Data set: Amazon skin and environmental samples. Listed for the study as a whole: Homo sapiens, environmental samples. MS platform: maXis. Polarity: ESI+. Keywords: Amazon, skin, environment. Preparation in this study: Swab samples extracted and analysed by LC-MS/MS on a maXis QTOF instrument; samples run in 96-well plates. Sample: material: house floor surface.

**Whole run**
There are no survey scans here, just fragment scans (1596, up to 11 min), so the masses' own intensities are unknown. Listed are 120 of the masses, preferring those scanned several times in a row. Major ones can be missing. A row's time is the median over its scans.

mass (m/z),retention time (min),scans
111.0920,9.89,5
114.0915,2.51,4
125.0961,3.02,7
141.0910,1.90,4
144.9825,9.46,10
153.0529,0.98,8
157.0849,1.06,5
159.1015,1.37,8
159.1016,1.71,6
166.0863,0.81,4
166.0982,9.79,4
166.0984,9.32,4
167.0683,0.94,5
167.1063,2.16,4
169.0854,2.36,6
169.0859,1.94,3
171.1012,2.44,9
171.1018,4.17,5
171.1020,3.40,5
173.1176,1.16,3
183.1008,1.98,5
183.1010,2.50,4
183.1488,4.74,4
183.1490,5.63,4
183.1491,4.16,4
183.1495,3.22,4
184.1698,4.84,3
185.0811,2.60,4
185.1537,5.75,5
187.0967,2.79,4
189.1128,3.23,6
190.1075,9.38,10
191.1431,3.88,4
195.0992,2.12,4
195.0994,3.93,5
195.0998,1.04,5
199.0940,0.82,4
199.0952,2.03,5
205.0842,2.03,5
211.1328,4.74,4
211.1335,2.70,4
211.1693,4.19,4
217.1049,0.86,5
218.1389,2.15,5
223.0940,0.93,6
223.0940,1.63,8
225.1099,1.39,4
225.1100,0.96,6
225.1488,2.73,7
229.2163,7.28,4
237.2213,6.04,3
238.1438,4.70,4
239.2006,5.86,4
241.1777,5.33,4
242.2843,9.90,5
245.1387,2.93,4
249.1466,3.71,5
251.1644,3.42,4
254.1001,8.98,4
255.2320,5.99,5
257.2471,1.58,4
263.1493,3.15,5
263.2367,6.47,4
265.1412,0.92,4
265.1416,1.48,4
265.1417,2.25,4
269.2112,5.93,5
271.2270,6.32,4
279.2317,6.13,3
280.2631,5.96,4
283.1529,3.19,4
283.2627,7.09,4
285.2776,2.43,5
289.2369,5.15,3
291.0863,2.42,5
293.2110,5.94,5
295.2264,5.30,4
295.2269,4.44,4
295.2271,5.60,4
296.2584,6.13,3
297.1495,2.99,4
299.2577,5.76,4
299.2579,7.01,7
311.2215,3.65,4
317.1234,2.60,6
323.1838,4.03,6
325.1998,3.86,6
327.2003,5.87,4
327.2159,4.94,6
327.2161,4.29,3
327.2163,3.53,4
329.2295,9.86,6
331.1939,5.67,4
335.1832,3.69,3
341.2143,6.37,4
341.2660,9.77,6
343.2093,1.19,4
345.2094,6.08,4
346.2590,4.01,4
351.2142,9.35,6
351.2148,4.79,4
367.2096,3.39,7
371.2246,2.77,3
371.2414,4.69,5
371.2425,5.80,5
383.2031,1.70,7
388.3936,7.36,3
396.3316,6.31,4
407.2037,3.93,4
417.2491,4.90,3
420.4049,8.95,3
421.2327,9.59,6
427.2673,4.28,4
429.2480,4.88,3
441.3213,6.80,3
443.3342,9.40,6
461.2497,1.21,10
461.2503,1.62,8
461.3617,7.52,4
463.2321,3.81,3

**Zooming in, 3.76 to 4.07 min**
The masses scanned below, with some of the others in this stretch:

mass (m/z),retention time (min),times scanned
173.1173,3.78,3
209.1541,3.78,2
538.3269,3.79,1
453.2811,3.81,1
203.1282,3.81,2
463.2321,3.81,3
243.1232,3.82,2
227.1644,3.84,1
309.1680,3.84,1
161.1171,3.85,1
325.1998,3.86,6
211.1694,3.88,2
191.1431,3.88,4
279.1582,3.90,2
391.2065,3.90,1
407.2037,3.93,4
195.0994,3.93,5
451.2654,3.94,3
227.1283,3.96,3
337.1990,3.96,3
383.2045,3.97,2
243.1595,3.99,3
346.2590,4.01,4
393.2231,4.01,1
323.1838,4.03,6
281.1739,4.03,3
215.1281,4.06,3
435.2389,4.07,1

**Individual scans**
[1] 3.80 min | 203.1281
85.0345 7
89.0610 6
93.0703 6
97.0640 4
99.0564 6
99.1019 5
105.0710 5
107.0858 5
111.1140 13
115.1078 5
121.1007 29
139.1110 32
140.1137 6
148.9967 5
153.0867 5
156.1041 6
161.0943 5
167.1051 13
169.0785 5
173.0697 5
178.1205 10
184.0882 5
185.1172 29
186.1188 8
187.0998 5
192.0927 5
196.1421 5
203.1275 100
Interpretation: Composition C10H19O4+; not identified further.

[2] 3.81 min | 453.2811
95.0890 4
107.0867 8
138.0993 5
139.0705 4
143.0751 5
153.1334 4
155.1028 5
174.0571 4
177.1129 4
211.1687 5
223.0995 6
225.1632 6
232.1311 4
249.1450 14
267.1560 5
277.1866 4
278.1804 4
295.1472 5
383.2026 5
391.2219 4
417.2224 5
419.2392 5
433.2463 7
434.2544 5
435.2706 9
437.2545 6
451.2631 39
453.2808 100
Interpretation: Precursor loses H2O to 435.2706. No formula scored well. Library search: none.

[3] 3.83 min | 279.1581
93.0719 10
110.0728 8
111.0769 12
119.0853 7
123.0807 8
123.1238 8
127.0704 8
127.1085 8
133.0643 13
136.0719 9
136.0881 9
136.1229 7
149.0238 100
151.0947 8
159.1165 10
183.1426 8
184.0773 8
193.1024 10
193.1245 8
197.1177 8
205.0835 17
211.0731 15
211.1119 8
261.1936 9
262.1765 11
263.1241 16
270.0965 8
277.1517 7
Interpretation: Ion formula probably C16H23O4+. A better scan would help confirm this. Estimated probability 0.71.
Annotated peaks:
- 119.0853 C9H11+
- 123.0807 C8H11O+
- 133.0643 C9H9O+
- 149.0238 C8H5O3+
- 159.1165 C12H15+
- 193.1024 C15H13+
- 197.1177 C11H17O3+ (C5H6O lost)
- 211.1119 C15H15O+

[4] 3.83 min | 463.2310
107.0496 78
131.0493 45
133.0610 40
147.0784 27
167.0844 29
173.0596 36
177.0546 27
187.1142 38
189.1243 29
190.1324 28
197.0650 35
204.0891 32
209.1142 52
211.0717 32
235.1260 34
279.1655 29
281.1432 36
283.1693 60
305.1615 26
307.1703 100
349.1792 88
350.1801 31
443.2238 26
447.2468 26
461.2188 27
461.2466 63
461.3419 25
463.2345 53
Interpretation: Composition C25H35O8+; not identified further. A better scan would help confirm this. Much of the strong signal is not assigned to this ion.

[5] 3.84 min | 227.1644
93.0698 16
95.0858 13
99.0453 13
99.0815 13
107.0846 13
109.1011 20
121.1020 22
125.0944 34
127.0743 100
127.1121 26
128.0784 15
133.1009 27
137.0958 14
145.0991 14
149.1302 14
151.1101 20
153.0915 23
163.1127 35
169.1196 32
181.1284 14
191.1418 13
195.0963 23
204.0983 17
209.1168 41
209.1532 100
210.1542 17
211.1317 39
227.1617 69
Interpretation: Composition C13H23O3+; not identified further.

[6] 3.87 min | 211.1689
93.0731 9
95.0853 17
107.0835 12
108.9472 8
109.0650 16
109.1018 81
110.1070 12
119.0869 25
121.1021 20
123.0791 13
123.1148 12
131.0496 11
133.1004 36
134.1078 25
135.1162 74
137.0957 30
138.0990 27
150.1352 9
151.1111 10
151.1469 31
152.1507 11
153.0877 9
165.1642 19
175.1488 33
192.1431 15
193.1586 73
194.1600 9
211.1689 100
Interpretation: C13H23O2+; most likely C13H22O2 as [M+H]+. No structure assigned. Estimated probability 0.91.
Annotated peaks:
- 95.0853 C7H11+
- 109.0650 C7H9O+
- 109.1018 C8H13+
- 121.1021 C9H13+ (C4H10O2 lost)
- 133.1004 C10H13+
- 135.1162 C10H15+ (C3H8O2 lost)
- 137.0957 C9H13O+ (C4H10O lost)
- 151.1111 C10H15O+ (C3H8O lost)
- 165.1642 C12H21+ (CH2O2 lost)
- 175.1488 C13H19+ (2 H2O lost)
- 193.1586 C13H21O+ (H2O lost)
- 211.1689 precursor

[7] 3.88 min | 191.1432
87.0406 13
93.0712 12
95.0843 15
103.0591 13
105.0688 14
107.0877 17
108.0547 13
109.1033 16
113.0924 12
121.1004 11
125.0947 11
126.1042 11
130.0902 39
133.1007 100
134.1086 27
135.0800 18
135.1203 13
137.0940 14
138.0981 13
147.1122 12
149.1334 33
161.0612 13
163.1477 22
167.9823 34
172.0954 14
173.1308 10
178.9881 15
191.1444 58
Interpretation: Composition C13H19O+; not identified further.

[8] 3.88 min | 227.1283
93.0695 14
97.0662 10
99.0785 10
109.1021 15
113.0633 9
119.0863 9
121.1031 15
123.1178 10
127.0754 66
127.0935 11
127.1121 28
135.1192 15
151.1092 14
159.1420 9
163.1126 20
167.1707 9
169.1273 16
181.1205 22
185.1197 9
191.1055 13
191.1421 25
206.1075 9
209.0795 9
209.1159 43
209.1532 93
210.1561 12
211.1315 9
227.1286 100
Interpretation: Composition C12H19O4+; not identified further.

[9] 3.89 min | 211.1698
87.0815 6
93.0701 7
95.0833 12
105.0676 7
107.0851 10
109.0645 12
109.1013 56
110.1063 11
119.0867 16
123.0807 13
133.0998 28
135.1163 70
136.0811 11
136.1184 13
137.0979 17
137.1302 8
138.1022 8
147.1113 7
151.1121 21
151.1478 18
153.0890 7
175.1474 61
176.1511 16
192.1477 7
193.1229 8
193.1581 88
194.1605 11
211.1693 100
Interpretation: C13H23O2+; most likely C13H22O2 as [M+H]+. No structure assigned. Estimated probability 0.95.
Annotated peaks:
- 87.0815 C5H11O+
- 93.0701 C7H9+
- 107.0851 C8H11+
- 109.0645 C7H9O+
- 109.1013 C8H13+
- 123.0807 C8H11O+ (C5H12O lost)
- 135.1163 C10H15+ (C3H8O2 lost)
- 151.1121 C10H15O+ (C3H8O lost)
- 151.1478 C11H19+ (C2H4O2 lost)
- 175.1474 C13H19+ (2 H2O lost)
- 193.1581 C13H21O+ (H2O lost)
- 211.1693 precursor

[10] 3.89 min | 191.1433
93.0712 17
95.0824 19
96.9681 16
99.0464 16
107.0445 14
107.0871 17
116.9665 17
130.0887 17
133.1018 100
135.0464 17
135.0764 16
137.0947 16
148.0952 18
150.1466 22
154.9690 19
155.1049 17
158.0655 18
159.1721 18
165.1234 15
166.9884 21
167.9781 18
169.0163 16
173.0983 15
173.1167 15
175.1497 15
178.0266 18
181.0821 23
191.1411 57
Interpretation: By mass alone: 133.1018 C10H13+. No formula scored well. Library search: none.

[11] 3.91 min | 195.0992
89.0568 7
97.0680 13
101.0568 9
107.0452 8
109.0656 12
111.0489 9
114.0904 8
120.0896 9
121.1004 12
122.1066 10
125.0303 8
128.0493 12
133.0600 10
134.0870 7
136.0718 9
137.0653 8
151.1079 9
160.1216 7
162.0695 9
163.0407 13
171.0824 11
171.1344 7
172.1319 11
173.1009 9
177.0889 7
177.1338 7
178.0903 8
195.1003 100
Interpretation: Ion formula probably C9H16NaO3+. A better scan would help confirm this.

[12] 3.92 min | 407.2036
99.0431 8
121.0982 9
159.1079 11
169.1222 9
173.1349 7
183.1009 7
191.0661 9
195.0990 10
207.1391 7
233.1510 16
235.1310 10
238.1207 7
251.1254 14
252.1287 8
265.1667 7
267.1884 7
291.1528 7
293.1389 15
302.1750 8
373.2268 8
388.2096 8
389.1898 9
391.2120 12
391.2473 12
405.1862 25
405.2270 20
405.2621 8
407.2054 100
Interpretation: No formula scored well. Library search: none.

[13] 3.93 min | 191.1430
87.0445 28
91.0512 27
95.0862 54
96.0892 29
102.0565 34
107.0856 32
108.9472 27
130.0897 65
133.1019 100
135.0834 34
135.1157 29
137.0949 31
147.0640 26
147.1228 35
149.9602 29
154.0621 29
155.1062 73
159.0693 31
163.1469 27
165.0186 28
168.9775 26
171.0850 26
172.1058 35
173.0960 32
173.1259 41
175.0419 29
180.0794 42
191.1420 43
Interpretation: Ion formula probably C13H19O+. Much of the strong signal is not assigned to this ion.

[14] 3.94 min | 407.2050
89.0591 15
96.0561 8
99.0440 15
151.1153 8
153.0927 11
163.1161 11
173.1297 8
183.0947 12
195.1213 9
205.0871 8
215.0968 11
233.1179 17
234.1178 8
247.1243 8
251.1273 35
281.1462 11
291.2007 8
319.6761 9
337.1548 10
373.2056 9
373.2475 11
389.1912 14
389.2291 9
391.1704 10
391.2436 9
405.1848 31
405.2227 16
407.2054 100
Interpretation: Ion formula probably C20H32NaO7+.

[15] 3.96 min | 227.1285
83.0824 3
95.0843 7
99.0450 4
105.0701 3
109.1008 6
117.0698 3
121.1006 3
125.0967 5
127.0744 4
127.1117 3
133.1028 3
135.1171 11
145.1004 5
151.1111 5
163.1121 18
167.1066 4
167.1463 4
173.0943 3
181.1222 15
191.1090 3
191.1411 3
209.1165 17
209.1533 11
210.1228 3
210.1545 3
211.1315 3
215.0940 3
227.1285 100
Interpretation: Composition C12H19O4+; not identified further. Estimated probability 1.00.
Annotated peaks:
- 99.0450 C5H7O2+
- 105.0701 C8H9+
- 109.1008 C8H13+
- 117.0698 C9H9+
- 121.1006 C9H13+
- 125.0967 C8H13O+
- 127.0744 C7H11O2+
- 127.1117 C8H15O+
- 135.1171 C10H15+ (C2H4O4 lost)
- 145.1004 C11H13+
- 151.1111 C10H15O+ (C2H4O3 lost)
- 163.1121 C11H15O+ (CH2O2 + H2O lost)
- 167.1066 C10H15O2+ (C2H4O2 lost)
- 181.1222 C11H17O2+ (CH2O2 lost)
- 209.1165 C12H17O3+ (H2O lost)
- 227.1285 precursor

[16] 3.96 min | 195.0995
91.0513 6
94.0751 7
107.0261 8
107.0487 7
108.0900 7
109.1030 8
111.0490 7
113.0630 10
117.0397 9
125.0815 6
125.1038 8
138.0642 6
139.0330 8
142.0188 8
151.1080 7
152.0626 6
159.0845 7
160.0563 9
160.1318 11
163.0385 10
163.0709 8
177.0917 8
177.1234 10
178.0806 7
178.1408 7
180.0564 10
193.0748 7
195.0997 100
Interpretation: Ion formula probably C9H16NaO3+. A better scan would help confirm this.

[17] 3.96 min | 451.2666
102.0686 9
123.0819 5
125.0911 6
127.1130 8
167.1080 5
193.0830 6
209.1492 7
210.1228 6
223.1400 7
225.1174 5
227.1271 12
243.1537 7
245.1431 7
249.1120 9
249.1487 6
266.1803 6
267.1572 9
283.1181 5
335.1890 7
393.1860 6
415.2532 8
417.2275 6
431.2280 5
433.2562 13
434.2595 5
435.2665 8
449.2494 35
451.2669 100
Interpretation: Precursor loses H2O to 433.2562. No formula scored well. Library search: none.

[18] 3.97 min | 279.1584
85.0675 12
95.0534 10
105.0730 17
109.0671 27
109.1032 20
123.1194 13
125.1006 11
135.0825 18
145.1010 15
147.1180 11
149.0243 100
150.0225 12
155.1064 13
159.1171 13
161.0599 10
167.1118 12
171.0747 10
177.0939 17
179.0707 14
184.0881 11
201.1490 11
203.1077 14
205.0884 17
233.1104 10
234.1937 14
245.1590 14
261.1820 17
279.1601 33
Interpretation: Ion formula probably C16H23O4+.

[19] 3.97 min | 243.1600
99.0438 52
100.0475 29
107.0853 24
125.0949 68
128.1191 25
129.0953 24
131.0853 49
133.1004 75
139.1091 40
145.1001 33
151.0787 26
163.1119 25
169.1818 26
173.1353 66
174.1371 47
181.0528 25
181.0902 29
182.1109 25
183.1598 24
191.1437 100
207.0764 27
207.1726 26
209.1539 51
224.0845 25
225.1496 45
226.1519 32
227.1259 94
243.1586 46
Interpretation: Ion formula probably C13H23O4+.

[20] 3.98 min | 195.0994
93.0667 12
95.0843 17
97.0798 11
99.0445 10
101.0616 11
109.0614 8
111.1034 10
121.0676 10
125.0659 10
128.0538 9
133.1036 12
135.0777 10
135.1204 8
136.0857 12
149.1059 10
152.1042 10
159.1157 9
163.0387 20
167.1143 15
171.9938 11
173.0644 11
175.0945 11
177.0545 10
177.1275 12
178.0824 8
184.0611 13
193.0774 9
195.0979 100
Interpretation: Ion formula probably C9H16NaO3+. A better scan would help confirm this.

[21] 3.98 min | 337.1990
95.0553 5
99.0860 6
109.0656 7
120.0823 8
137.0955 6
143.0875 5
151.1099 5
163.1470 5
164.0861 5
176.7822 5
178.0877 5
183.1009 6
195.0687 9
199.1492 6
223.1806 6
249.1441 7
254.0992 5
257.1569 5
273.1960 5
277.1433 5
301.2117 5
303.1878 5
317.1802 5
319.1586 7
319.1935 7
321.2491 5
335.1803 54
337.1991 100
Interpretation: By mass alone: 109.0656 C7H9O+. No formula scored well. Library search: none.

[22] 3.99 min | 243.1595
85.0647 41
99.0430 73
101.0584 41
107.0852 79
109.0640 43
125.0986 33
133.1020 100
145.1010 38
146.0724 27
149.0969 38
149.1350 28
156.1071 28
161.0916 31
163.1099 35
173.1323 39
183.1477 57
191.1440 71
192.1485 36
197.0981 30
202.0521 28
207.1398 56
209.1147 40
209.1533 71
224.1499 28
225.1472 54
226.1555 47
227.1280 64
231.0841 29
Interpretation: Ion formula probably C13H23O4+.

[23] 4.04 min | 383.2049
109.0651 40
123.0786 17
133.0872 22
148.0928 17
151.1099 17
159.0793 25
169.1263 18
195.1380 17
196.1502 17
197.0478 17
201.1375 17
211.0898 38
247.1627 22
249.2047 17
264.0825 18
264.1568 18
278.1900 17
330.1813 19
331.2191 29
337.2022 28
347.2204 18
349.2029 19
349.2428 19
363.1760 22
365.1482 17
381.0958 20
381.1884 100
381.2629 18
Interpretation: By mass alone: 109.0651 C7H9O+. No formula scored well. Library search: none.

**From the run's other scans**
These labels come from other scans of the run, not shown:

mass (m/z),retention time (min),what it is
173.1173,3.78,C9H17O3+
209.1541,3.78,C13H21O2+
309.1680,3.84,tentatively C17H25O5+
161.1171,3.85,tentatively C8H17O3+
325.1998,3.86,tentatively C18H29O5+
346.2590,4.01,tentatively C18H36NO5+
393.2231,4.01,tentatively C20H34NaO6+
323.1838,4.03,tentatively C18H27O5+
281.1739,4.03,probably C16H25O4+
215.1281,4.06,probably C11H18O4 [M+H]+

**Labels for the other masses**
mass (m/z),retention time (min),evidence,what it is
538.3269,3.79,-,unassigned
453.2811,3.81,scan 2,unassigned
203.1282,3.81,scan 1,probably C10H19O4+
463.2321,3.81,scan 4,probably C25H35O8+ (the spectrum may be mixed)
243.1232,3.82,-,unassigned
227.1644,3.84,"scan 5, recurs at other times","probably C13H23O3+ (perhaps background, or a peak's tail)"
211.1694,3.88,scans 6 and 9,probably C13H22O2 [M+H]+
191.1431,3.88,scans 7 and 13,probably C13H19O+
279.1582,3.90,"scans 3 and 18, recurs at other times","tentatively C16H23O4+ (perhaps background, or a peak's tail)"
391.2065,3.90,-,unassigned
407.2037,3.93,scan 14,tentatively C20H32NaO7+
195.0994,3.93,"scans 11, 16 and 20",tentatively C9H16NaO3+
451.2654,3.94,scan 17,unassigned
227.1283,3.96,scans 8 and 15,probably C12H19O4+
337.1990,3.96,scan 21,unassigned
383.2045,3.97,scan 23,unassigned
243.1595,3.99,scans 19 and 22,tentatively C13H23O4+
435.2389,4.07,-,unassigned